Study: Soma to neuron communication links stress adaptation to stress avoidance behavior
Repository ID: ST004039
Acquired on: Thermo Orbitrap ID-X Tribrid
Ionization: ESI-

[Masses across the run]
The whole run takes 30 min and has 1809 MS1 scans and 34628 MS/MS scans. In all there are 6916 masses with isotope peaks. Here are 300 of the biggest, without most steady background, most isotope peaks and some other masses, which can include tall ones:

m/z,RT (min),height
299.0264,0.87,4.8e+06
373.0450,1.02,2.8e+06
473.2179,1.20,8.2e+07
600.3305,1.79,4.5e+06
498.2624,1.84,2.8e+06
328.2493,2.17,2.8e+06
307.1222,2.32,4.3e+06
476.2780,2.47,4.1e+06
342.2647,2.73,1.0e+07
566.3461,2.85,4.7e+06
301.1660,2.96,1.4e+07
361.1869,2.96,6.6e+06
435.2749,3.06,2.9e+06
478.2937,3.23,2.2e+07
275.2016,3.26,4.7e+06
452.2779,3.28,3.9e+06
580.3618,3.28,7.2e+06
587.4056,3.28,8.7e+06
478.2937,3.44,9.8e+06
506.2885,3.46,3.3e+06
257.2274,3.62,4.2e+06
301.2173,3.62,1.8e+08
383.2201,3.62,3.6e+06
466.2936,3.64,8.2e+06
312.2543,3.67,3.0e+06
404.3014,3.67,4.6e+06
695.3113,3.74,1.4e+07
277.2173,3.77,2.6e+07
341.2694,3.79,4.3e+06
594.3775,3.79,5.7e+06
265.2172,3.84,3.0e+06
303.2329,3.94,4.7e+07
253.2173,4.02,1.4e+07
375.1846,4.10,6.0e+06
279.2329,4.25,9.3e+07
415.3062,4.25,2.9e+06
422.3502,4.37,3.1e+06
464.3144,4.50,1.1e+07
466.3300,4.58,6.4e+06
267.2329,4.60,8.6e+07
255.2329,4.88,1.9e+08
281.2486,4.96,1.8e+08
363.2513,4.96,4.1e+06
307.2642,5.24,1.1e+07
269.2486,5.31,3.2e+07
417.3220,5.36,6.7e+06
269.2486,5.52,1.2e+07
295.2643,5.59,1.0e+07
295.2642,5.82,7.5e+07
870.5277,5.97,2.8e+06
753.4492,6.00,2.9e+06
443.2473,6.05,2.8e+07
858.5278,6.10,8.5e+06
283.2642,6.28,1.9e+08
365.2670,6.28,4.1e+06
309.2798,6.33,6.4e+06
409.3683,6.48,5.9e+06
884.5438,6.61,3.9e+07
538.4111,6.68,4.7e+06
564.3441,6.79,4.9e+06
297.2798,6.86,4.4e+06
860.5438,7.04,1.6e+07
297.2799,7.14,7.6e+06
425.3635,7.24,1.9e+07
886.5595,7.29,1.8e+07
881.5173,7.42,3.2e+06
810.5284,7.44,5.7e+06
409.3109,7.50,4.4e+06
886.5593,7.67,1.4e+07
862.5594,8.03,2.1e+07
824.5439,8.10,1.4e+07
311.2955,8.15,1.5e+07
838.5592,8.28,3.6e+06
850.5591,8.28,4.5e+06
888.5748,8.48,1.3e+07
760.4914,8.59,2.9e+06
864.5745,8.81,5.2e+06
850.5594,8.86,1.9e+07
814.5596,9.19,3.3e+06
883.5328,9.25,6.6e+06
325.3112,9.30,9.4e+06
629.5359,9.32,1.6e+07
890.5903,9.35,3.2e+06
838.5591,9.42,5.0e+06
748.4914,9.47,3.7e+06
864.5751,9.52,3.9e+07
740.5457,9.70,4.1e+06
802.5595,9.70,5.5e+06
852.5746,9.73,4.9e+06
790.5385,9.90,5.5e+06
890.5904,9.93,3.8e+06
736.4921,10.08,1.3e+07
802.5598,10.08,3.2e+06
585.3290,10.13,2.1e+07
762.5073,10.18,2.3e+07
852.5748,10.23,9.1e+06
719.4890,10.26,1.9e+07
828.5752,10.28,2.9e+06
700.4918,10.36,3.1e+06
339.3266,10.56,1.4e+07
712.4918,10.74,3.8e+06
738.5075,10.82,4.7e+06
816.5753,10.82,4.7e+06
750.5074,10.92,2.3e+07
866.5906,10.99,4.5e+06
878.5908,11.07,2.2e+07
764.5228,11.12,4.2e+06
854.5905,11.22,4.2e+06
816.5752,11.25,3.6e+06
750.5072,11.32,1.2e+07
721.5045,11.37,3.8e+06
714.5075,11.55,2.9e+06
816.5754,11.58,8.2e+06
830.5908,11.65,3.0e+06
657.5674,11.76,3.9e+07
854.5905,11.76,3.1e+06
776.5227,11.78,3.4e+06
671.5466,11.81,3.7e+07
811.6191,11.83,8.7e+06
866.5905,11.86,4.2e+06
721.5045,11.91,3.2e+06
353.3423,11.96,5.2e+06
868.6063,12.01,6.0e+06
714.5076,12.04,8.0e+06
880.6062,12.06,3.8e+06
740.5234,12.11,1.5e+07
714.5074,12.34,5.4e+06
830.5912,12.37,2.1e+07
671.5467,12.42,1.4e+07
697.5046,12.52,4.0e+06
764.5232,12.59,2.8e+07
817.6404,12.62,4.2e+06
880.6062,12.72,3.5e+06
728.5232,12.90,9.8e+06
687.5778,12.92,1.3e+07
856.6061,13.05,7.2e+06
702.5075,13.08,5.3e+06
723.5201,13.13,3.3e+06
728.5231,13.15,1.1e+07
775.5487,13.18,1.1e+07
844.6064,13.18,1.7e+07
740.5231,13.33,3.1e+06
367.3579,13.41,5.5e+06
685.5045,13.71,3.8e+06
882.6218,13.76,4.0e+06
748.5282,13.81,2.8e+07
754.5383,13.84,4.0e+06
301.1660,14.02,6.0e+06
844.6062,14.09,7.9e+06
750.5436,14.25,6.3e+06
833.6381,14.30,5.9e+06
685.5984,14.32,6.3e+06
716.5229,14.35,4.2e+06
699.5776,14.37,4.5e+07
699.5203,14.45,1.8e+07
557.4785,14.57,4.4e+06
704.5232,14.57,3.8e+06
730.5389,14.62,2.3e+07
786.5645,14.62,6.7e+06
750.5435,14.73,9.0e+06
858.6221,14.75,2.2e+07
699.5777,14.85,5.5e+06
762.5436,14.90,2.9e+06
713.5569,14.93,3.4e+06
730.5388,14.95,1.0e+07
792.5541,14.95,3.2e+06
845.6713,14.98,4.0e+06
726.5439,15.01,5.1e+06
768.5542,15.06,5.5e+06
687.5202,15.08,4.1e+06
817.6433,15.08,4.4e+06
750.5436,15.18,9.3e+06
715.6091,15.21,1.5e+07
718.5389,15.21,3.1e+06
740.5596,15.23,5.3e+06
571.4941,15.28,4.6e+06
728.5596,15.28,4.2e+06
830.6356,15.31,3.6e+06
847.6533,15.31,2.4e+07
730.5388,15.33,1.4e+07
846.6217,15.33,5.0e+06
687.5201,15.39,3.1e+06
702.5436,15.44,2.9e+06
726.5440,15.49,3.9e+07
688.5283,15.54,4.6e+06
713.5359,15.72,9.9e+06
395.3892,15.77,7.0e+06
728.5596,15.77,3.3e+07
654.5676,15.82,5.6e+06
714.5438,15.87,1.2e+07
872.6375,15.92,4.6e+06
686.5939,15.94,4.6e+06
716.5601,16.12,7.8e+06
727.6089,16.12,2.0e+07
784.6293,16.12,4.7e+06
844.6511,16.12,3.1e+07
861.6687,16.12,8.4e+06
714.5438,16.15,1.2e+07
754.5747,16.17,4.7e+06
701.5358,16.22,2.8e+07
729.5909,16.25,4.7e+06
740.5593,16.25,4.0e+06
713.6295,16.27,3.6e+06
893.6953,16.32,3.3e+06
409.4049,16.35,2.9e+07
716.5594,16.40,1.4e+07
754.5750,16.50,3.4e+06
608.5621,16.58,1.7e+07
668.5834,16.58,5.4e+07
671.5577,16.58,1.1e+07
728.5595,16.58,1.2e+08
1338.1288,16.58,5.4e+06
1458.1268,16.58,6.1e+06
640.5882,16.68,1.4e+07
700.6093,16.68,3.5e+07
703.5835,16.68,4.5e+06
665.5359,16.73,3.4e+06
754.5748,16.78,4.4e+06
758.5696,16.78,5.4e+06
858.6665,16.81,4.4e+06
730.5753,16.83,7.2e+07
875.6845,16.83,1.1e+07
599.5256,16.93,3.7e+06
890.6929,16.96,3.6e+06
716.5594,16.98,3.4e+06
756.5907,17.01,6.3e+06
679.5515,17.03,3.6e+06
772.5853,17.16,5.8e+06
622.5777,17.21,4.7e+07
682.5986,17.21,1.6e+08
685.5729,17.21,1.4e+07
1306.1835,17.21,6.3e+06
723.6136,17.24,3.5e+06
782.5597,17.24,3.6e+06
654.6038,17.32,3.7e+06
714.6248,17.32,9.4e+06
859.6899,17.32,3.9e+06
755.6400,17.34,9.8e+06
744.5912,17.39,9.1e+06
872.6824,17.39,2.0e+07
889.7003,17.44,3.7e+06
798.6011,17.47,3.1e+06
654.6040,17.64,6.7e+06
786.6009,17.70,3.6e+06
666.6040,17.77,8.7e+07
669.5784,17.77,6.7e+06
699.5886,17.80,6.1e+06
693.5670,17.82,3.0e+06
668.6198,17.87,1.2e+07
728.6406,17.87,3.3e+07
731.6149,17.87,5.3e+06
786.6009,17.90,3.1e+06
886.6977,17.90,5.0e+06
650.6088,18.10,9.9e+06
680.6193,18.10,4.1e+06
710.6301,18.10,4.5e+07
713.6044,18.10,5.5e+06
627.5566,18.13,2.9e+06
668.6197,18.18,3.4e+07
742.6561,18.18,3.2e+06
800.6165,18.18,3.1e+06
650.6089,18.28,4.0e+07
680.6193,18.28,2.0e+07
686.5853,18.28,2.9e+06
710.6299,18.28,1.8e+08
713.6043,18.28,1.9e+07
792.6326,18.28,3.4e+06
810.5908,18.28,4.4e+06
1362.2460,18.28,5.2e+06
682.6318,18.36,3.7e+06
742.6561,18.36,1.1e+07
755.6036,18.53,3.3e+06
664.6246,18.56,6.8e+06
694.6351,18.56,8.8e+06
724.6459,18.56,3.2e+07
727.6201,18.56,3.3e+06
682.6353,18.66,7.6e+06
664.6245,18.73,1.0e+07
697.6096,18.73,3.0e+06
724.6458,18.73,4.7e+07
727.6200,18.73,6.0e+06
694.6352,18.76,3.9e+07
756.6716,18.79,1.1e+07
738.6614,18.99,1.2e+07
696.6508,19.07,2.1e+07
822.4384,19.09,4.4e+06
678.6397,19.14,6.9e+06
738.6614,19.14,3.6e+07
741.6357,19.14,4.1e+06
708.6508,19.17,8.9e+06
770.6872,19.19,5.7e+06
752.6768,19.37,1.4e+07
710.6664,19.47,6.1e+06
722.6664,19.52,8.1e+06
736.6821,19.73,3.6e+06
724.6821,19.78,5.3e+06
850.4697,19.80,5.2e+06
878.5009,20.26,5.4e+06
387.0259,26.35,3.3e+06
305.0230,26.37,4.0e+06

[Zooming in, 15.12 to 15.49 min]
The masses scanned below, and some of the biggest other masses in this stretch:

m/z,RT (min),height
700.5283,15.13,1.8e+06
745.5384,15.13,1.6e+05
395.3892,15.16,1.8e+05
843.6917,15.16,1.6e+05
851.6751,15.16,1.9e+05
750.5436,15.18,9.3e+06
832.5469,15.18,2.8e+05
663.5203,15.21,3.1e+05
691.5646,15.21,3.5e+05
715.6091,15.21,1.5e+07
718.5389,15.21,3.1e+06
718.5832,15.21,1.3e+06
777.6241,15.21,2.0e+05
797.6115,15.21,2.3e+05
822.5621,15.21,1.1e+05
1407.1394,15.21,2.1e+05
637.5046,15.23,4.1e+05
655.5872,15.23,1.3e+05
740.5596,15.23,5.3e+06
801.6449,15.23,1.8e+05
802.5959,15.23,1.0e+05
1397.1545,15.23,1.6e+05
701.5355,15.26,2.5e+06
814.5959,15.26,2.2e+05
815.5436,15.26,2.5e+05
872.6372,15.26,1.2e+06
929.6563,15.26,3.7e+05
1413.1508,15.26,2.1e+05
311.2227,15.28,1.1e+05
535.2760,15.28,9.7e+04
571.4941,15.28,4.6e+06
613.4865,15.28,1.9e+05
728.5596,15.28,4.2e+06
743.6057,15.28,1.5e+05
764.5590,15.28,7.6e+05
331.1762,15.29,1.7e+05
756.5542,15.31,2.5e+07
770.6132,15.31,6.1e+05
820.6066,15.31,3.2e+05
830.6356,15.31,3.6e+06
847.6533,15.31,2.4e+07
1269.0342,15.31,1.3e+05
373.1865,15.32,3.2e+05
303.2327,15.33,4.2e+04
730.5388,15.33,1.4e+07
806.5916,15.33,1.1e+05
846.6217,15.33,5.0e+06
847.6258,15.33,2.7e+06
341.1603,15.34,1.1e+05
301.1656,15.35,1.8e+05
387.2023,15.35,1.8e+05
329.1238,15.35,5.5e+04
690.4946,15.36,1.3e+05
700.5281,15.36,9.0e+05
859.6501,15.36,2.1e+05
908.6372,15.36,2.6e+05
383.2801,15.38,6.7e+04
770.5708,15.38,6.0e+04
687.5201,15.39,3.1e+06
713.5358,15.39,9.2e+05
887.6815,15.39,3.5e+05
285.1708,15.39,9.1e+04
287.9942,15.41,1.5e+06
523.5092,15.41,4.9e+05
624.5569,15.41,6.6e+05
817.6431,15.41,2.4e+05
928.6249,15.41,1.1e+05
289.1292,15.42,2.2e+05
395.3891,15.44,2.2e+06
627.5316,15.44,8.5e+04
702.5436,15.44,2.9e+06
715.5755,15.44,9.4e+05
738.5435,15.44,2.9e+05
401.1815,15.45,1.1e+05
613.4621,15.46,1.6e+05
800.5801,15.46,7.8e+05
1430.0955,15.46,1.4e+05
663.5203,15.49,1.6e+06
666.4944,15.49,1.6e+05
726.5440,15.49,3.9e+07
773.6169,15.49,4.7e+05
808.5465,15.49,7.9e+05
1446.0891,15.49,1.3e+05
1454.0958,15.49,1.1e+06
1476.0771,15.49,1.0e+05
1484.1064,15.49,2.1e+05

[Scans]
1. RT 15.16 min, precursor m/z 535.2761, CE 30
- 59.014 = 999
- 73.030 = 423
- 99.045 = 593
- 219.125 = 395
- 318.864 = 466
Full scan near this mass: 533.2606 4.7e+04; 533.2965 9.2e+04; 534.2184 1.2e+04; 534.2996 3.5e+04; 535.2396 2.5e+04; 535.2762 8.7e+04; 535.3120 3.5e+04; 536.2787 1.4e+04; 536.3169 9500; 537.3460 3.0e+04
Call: Best ion formula, uncertain: C25H43O12-. Another ion of the same compound would help confirm this.
Peak formulas, by exact mass:
  59.014 = C2H3O2-
  73.030 = C3H5O2-
  99.045 = C5H7O2-

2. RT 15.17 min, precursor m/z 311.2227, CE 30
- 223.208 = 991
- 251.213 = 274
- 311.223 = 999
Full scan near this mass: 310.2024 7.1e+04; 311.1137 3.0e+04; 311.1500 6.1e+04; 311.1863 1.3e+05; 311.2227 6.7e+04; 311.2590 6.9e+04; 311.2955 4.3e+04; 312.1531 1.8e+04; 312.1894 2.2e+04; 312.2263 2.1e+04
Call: Ion formula C18H31O4-; adduct and structure open. A better scan would help confirm this. The spectrum may be mixed.

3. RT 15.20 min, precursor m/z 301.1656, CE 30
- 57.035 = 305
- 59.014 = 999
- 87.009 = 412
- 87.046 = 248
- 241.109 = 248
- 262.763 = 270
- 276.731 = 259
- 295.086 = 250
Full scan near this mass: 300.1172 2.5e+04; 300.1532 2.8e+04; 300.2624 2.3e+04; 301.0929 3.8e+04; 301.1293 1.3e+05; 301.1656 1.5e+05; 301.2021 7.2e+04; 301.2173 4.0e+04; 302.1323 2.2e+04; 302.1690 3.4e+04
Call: Ion formula C15H25O6-; adduct and structure open.
Peak formulas, by exact mass:
  57.035 = C3H5O-
  59.014 = C2H3O2-
  87.009 = C3H3O3-
  87.046 = C4H7O2-
  241.109 = C12H17O5-

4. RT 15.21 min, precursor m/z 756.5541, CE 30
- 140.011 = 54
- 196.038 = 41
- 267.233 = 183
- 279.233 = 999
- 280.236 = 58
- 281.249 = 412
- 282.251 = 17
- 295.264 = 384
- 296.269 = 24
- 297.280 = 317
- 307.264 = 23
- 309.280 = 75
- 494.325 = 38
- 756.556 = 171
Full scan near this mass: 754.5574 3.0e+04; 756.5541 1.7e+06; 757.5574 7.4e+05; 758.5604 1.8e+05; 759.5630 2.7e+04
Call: Fragments are those of a phosphatidylethanolamine. Mass fits PE 37:2, C42H80NO8P, as [M-H]-.
Peak formulas, by exact mass:
  140.011 = C2H7NO4P-
  196.038 = C5H11NO5P-
  267.233 = C17H31O2-
  279.233 = C18H31O2-
  281.249 = C18H33O2-
  295.264 = C19H35O2-
  297.280 = C19H37O2-
  309.280 = C20H37O2-
  756.556 = precursor

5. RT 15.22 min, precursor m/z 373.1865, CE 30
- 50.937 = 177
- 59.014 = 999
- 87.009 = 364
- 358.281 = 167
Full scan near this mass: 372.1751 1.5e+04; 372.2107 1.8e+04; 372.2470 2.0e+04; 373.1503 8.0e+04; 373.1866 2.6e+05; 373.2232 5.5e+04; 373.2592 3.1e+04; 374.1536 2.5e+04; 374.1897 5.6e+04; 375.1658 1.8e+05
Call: Ion formula C18H29O8-; adduct and structure open.
Peak formulas, by exact mass:
  59.014 = C2H3O2-
  87.009 = C3H3O3-

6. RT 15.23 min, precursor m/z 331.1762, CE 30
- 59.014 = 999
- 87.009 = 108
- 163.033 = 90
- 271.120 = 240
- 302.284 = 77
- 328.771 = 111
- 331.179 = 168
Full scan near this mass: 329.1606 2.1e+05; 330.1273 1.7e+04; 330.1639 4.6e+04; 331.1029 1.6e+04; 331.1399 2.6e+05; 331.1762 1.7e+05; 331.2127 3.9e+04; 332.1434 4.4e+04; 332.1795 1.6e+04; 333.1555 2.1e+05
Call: Ion formula C16H27O7-; adduct and structure open.
Peak formulas, by exact mass:
  59.014 = C2H3O2-
  87.009 = C3H3O3-
  271.120 = C13H19O6-
  331.179 = precursor

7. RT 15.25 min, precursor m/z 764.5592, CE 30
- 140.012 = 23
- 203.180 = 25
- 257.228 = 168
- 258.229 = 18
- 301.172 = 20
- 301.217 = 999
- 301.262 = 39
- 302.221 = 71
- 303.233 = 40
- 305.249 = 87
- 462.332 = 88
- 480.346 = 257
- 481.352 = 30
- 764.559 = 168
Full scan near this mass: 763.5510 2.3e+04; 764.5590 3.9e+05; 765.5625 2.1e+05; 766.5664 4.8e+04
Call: Best ion formula, uncertain: C44H79NO7P-.
Peak formulas, by exact mass:
  257.228 = C19H29-
  301.217 = C20H29O2-
  303.233 = C20H31O2-
  305.249 = C20H33O2-
  480.346 = C24H51NO6P-
  764.559 = precursor

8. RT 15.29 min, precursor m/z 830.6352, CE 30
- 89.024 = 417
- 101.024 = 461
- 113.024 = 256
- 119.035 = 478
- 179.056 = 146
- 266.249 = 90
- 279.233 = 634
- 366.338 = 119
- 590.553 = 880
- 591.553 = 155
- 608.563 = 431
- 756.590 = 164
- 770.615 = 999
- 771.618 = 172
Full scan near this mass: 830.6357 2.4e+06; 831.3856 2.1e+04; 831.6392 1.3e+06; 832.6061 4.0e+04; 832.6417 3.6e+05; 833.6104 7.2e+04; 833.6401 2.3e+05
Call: Likely formula C44H85NO9 ([M+CH3COO]-, ion C46H88NO11-). Likely class: Fatty Acyls.
Peak formulas, by exact mass:
  89.024 = C3H5O3-
  101.024 = C4H5O3-
  113.024 = C5H5O3-
  119.035 = C4H7O4-
  179.056 = C6H11O6-
  266.249 = C17H32NO-
  279.233 = C18H31O2-
  366.338 = C23H44NO2-
  590.553 = C38H72NO3-
  608.563 = C38H74NO4-
  770.615 = C44H84NO9-

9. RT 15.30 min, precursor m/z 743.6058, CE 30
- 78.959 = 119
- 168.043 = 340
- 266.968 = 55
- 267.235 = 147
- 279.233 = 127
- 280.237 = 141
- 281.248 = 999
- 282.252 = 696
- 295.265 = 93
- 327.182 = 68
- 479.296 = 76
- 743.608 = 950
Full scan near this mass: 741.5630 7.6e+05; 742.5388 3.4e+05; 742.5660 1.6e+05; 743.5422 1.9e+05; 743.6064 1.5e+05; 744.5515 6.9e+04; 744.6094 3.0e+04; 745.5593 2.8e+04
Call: Likely formula C42H85N2O6P ([M-H]-, ion C42H84N2O6P-). The spectrum may be mixed.
Peak formulas, by exact mass:
  78.959 = O3P-
  168.043 = C4H11NO4P-
  279.233 = C18H31O2-
  281.248 = C18H33O2-
  295.265 = C19H35O2-
  743.608 = precursor

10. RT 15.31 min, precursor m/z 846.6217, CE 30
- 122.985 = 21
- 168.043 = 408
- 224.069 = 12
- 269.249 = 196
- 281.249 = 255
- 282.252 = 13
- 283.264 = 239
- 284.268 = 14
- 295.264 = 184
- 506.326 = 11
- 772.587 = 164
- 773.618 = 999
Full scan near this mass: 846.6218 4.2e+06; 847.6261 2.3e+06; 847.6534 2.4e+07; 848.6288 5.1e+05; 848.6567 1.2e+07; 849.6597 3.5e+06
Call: phosphatidylcholine; PC 36:1; C44H86NO8P; [M+CH3COO]-. Only the total of carbons and double bonds is known.
Peak formulas, by exact mass:
  168.043 = C4H11NO4P-
  269.249 = C17H33O2-
  281.249 = C18H33O2-
  283.264 = C18H35O2-
  295.264 = C19H35O2-
  772.587 = C43H83NO8P-

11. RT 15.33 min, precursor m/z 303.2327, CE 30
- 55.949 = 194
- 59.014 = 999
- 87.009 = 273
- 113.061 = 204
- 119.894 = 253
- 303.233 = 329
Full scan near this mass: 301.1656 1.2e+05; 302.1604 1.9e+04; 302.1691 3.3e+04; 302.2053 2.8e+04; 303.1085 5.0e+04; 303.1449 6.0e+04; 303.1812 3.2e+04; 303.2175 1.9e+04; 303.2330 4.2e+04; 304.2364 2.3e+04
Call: No confident formula. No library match. The spectrum may be mixed.

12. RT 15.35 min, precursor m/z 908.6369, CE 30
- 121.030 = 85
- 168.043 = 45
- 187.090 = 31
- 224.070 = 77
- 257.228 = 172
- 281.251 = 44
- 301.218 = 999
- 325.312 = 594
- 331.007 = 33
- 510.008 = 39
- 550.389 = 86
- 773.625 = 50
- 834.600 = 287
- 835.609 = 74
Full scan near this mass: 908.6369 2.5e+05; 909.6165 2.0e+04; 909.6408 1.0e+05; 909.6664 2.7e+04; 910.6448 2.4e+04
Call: phosphatidylcholine; PC 20:5_21:0; C49H88NO8P; [M+CH3COO]-. Double-bond positions are not determined.
Peak formulas, by exact mass:
  121.030 = C7H5O2-
  168.043 = C4H11NO4P-
  224.070 = C7H15NO5P-
  257.228 = C19H29-
  301.218 = C20H29O2-
  325.312 = C21H41O2-
  550.389 = C28H57NO7P-
  834.600 = C48H85NO8P-

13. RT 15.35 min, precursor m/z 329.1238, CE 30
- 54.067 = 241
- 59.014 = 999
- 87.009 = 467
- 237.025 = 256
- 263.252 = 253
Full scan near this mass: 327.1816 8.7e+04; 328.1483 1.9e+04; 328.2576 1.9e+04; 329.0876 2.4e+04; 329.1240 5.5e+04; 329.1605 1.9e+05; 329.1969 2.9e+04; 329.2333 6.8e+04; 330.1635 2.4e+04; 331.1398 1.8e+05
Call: Ion formula C15H21O8-; adduct and structure open.
Peak formulas, by exact mass:
  59.014 = C2H3O2-
  87.009 = C3H3O3-

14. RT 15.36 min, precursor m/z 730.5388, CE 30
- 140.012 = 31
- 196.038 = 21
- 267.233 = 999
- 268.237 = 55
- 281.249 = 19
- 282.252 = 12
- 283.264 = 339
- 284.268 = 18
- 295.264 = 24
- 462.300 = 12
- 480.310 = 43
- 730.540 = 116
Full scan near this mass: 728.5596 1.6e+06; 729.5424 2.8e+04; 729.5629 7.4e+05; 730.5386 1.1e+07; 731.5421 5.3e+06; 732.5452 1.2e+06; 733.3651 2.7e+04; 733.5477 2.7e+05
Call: [M-H]- of PE 17:1_18:0, C40H78NO8P (rule-based lipid annotation). Chain lengths come from the fragments; sn-positions and double-bond positions are open.
Peak formulas, by exact mass:
  267.233 = C17H31O2-
  283.264 = C18H35O2-
  480.310 = C23H47NO7P-
  730.540 = precursor

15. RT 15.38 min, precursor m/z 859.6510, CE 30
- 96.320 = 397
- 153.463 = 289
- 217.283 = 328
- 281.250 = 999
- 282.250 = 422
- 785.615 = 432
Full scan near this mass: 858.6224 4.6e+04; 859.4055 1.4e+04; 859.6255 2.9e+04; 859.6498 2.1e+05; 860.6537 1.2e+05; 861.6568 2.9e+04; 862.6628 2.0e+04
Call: Best ion formula, uncertain: C48H91O12-. Some main peaks are unassigned, so the spectrum may be mixed.

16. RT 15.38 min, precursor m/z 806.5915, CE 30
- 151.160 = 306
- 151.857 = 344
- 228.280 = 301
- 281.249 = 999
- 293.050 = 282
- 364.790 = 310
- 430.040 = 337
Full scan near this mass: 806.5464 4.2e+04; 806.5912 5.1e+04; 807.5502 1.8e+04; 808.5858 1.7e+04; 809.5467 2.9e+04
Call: Best ion formula, uncertain: C44H85ClNO9-. Another ion of the same compound would help confirm this.

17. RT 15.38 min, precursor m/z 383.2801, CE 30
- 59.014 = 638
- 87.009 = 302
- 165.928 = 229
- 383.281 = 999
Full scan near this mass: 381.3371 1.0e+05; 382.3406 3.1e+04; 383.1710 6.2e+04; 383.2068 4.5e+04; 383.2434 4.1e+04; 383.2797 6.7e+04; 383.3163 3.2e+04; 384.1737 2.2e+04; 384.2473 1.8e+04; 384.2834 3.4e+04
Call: Ion formula C22H39O5-; adduct and structure open.
Peak formulas, by exact mass:
  59.014 = C2H3O2-
  87.009 = C3H3O3-
  383.281 = precursor

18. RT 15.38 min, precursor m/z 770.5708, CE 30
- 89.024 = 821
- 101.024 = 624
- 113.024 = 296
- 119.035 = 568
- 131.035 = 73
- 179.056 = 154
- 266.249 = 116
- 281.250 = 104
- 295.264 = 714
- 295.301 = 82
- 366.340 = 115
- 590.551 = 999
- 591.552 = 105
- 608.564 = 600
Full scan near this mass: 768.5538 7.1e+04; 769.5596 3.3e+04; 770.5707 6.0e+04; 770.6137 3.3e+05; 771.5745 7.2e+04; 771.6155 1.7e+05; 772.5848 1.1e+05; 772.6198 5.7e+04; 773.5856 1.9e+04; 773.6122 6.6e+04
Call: No confident formula. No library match. The spectrum may be mixed.

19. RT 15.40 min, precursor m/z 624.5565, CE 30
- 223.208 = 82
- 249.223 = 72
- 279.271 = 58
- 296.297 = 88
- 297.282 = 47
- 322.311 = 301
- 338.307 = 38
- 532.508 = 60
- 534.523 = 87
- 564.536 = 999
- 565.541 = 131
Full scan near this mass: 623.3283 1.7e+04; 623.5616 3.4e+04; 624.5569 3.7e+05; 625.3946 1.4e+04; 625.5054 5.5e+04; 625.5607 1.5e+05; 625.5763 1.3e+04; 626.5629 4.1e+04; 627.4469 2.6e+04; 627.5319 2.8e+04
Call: Likely formula C36H71NO3 ([M+CH3COO]-, ion C38H74NO5-). Likely class: Sphingolipids.
Peak formulas, by exact mass:
  223.208 = C15H27O-
  249.223 = C17H29O-
  322.311 = C21H40NO-
  564.536 = C36H70NO3-

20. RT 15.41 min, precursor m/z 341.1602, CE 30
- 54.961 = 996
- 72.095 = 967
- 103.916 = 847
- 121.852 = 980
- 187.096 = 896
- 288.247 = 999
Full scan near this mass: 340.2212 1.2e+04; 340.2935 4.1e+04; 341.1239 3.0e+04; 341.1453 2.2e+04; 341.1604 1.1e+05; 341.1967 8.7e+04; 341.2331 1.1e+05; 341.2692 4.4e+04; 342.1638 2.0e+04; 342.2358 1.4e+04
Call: Best ion formula, uncertain: C17H25O7-. The spectrum may be mixed.

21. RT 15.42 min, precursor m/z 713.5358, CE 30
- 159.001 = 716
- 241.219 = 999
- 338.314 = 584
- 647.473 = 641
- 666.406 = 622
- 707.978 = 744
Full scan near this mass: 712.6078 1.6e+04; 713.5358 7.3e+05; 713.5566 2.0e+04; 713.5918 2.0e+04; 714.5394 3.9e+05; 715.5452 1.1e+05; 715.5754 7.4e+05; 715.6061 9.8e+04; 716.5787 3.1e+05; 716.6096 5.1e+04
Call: Best ion formula, uncertain: C44H73O7-. A better scan would help confirm this. Some main peaks are unassigned, so the spectrum may be mixed.

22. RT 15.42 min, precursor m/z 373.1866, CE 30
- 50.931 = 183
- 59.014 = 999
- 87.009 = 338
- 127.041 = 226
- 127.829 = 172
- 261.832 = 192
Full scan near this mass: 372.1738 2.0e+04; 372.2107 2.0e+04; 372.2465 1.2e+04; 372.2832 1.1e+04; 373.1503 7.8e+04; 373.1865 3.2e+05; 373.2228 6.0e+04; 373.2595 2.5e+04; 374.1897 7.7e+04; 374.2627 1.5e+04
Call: Best ion formula, uncertain: C18H29O8-.
Peak formulas, by exact mass:
  59.014 = C2H3O2-
  87.009 = C3H3O3-
  127.041 = C6H7O3-

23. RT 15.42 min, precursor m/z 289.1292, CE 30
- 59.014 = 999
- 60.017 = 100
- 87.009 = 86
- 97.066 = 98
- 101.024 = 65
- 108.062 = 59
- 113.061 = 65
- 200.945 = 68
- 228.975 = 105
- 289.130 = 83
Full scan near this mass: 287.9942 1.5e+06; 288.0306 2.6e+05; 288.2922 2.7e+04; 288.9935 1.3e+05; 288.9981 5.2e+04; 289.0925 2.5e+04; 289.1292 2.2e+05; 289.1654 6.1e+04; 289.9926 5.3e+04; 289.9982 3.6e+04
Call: Best ion formula, uncertain: C13H21O7-. The spectrum may be mixed.
Peak formulas, by exact mass:
  59.014 = C2H3O2-
  87.009 = C3H3O3-
  97.066 = C6H9O-
  101.024 = C4H5O3-
  113.061 = C6H9O2-
  289.130 = precursor

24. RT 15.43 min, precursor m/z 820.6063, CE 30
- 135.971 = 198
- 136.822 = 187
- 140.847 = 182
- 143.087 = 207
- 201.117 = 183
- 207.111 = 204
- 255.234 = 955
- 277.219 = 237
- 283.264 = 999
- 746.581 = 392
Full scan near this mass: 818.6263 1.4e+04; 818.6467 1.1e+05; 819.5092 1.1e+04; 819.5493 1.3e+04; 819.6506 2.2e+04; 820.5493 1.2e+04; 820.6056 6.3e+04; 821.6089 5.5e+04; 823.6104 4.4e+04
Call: Ion formula C44H87NO10P-; adduct and structure open.

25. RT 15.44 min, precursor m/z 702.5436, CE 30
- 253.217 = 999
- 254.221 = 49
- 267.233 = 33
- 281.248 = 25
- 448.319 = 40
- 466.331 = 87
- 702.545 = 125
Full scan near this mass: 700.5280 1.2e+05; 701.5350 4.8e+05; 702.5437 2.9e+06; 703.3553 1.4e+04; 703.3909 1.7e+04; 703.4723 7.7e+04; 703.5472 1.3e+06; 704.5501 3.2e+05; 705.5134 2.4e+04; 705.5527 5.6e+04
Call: Ion formula C39H77NO7P-; adduct and structure open. Likely class: Glycerophospholipids.
Peak formulas, by exact mass:
  253.217 = C16H29O2-
  448.319 = C23H47NO5P-
  466.331 = C23H49NO6P-
  702.545 = precursor

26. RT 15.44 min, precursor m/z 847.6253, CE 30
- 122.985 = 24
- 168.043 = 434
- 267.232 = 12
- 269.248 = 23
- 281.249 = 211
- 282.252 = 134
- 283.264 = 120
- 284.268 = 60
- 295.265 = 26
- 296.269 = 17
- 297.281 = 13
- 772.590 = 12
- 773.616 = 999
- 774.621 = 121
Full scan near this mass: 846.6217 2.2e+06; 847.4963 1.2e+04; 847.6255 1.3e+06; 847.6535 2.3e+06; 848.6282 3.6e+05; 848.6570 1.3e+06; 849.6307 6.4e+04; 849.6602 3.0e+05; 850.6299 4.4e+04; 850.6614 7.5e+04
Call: Best ion formula, uncertain: C46H89NO10P-. What was isolated is the M+1 isotope of that ion. The spectrum may be mixed.

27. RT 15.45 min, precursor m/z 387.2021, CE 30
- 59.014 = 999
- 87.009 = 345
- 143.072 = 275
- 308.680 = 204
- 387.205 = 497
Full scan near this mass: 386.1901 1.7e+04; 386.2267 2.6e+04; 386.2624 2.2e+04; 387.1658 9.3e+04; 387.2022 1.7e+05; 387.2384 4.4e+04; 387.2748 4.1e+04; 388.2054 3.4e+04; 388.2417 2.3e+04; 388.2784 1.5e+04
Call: Best ion formula, uncertain: C19H31O8-. The spectrum may be mixed.
Peak formulas, by exact mass:
  59.014 = C2H3O2-
  87.009 = C3H3O3-
  143.072 = C7H11O3-
  387.205 = precursor

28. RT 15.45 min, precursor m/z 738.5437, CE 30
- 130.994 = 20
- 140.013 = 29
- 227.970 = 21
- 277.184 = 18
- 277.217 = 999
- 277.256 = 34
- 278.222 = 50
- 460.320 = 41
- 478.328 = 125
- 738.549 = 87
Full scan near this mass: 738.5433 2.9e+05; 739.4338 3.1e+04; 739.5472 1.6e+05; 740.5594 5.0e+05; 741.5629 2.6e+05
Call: Best ion formula, uncertain: C42H77NO7P-.
Peak formulas, by exact mass:
  277.217 = C18H29O2-
  460.320 = C24H47NO5P-
  738.549 = precursor

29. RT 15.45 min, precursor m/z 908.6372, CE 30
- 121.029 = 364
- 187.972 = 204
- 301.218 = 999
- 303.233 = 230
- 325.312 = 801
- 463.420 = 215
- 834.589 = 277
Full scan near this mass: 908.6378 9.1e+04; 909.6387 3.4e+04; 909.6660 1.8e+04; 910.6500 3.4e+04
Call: A weak lead: PC 42:5, C50H90NO8P, [M+HCOO]-.
Peak formulas, by exact mass:
  121.029 = C7H5O2-
  301.218 = C20H29O2-
  303.233 = C20H31O2-
  325.312 = C21H41O2-

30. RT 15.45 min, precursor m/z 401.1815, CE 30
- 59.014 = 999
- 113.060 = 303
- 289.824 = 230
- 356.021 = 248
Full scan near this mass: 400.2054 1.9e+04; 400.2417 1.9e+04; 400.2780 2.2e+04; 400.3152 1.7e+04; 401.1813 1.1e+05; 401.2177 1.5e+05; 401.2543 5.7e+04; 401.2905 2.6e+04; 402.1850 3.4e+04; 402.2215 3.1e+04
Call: Best ion formula, uncertain: C19H29O9-. The spectrum may be mixed.
Peak formulas, by exact mass:
  59.014 = C2H3O2-
  113.060 = C6H9O2-

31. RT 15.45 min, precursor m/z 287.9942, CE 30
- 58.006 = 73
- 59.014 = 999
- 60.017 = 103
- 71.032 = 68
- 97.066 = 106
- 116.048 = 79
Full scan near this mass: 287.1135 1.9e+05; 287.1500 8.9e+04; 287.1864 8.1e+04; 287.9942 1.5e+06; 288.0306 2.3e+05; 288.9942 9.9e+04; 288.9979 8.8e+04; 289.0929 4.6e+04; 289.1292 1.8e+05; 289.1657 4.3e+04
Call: Ranked ion formulas (unconfirmed): C6H11NO8PS-, score 0.41. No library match.

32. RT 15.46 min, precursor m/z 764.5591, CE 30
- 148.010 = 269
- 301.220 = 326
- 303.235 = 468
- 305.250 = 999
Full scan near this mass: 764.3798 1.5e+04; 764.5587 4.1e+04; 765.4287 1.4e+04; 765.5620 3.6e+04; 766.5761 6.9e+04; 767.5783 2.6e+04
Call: Best ion formula, uncertain: C44H79NO7P-. A better scan would help confirm this.

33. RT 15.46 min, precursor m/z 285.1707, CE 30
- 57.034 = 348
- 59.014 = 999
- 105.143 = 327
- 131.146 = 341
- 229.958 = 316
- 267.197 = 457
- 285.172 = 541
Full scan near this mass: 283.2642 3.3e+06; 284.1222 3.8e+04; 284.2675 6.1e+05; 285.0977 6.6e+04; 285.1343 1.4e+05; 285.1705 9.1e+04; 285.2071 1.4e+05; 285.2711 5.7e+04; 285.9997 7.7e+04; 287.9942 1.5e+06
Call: Best ion formula, uncertain: C15H25O5-. A better scan would help confirm this. The spectrum may be mixed.

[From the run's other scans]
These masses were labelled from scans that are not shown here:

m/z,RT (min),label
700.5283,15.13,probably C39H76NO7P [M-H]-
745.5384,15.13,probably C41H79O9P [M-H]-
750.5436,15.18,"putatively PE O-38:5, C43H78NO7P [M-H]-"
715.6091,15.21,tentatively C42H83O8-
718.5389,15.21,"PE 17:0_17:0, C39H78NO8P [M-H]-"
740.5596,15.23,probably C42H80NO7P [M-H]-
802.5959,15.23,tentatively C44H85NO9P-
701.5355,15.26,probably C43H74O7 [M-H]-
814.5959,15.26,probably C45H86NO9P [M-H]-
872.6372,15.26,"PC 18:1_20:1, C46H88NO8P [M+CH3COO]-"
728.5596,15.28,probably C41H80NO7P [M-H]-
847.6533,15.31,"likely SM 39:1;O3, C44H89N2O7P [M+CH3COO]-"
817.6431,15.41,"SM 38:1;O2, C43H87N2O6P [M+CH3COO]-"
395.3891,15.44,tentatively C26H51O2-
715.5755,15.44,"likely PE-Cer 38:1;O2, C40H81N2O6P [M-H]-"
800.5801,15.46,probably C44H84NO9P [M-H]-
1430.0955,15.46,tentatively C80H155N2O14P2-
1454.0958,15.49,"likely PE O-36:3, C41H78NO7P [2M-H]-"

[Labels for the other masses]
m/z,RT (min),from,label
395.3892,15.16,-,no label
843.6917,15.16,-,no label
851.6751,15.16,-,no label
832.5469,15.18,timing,probably [M-H+CH3COONa]- of the molecule that gives 750.5436 (putatively PE O-38:5)
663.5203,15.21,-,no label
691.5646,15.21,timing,probably [M+Cl]- of the molecule that gives 715.6091 (tentatively C40H80O6)
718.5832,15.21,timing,probably [M+NO3]- of the molecule that gives 715.6091 (tentatively C40H80O6)
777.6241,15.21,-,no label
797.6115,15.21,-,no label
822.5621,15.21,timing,probably [M-H+CH3COONa]- of the molecule that gives 740.5596 (C42H80NO7P)
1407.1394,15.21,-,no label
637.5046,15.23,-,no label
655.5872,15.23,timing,probably [M-H]- of the molecule that gives 715.6091 (tentatively C40H80O6)
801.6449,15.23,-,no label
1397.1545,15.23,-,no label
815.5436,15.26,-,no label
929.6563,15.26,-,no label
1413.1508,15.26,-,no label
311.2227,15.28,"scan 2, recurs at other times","probably C18H31O4- (the spectrum may be mixed) (perhaps background, or a peak's tail)"
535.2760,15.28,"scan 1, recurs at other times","tentatively C25H43O12- (perhaps background, or a peak's tail)"
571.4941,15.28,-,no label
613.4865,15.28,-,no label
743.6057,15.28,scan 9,probably C42H85N2O6P [M-H]- (the spectrum may be mixed)
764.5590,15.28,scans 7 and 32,tentatively C44H79NO7P-
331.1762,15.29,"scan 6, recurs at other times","C16H27O7- (perhaps background, or a peak's tail)"
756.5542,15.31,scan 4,"PE 37:2, C42H80NO8P [M-H]-"
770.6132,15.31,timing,probably [M-H]- of the molecule that gives 830.6356 (C44H85NO9)
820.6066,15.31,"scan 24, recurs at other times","probably C44H87NO10P- (perhaps background, or a peak's tail)"
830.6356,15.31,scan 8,probably C44H85NO9 [M+CH3COO]-
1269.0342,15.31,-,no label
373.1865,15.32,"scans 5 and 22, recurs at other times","C18H29O8- (perhaps background, or a peak's tail)"
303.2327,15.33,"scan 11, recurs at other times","no label (perhaps background, or a peak's tail)"
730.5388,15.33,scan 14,"PE 17:1_18:0, C40H78NO8P [M-H]-"
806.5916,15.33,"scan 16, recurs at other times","tentatively C44H85ClNO9- (perhaps background, or a peak's tail)"
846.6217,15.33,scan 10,"PC 36:1, C44H86NO8P [M+CH3COO]-"
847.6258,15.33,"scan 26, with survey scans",probably an isotope peak of 846.6217
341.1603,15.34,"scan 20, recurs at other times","tentatively C17H25O7- (the spectrum may be mixed) (perhaps background, or a peak's tail)"
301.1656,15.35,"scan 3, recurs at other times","C15H25O6- (perhaps background, or a peak's tail)"
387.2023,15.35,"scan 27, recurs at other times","tentatively C19H31O8- (the spectrum may be mixed) (perhaps background, or a peak's tail)"
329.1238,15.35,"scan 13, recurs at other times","C15H21O8- (perhaps background, or a peak's tail)"
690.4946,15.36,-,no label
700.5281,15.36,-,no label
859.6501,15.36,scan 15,tentatively C48H91O12- (the spectrum may be mixed)
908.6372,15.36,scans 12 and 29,"PC 20:5_21:0, C49H88NO8P [M+CH3COO]-"
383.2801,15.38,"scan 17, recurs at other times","C22H39O5- (perhaps background, or a peak's tail)"
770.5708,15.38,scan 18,no label
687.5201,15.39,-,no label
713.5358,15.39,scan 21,tentatively C44H73O7- (the spectrum may be mixed)
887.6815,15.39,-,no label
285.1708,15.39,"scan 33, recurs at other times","tentatively C15H25O5- (the spectrum may be mixed) (perhaps background, or a peak's tail)"
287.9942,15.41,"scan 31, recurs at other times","no label (perhaps background, or a peak's tail)"
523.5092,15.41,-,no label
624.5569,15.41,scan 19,probably C36H71NO3 [M+CH3COO]-
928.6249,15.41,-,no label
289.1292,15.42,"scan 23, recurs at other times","tentatively C13H21O7- (the spectrum may be mixed) (perhaps background, or a peak's tail)"
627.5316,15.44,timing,probably [M+NO3]- of the molecule that gives 624.5569 (C36H71NO3)
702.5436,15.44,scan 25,C39H77NO7P-
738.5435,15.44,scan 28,tentatively C42H77NO7P-
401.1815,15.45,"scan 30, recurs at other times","tentatively C19H29O9- (the spectrum may be mixed) (perhaps background, or a peak's tail)"
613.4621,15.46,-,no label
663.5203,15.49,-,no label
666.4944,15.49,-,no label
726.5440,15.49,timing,probably [M-H]- of the molecule that gives 1454.0958 (likely PE O-36:3)
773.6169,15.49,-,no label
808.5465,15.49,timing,probably [M-H+CH3COONa]- of the molecule that gives 1454.0958 (likely PE O-36:3)
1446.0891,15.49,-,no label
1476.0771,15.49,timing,probably [2M+Na-2H]- of the molecule that gives 1454.0958 (likely PE O-36:3)
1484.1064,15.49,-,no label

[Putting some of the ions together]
- At 15.18 min, 2 masses probably come from one molecule, putatively PE O-38:5 (C43H78NO7P): 750.5436 [M-H]- and 832.5469 [M-H+CH3COONa]-.
- At 15.21 min, 4 masses probably come from one molecule, C40H80O6: 715.6091 [M+CH3COO]-, 655.5872 [M-H]-, 691.5646 [M+Cl]- and 718.5832 [M+NO3]-.
- At 15.23 min, 2 masses probably come from one molecule, C42H80NO7P: 740.5596 [M-H]- and 822.5621 [M-H+CH3COONa]-.
- At 15.31 min, 2 masses probably come from one molecule, C44H85NO9: 830.6356 [M+CH3COO]- and 770.6132 [M-H]-.
- At 15.41 min, 2 masses probably come from one molecule, C36H71NO3: 624.5569 [M+CH3COO]- and 627.5316 [M+NO3]-.
- At 15.49 min, 4 masses probably come from one molecule, likely PE O-36:3 (C41H78NO7P): 1454.0958 [2M-H]-, 726.5440 [M-H]-, 808.5465 [M-H+CH3COONa]- and 1476.0771 [2M+Na-2H]-.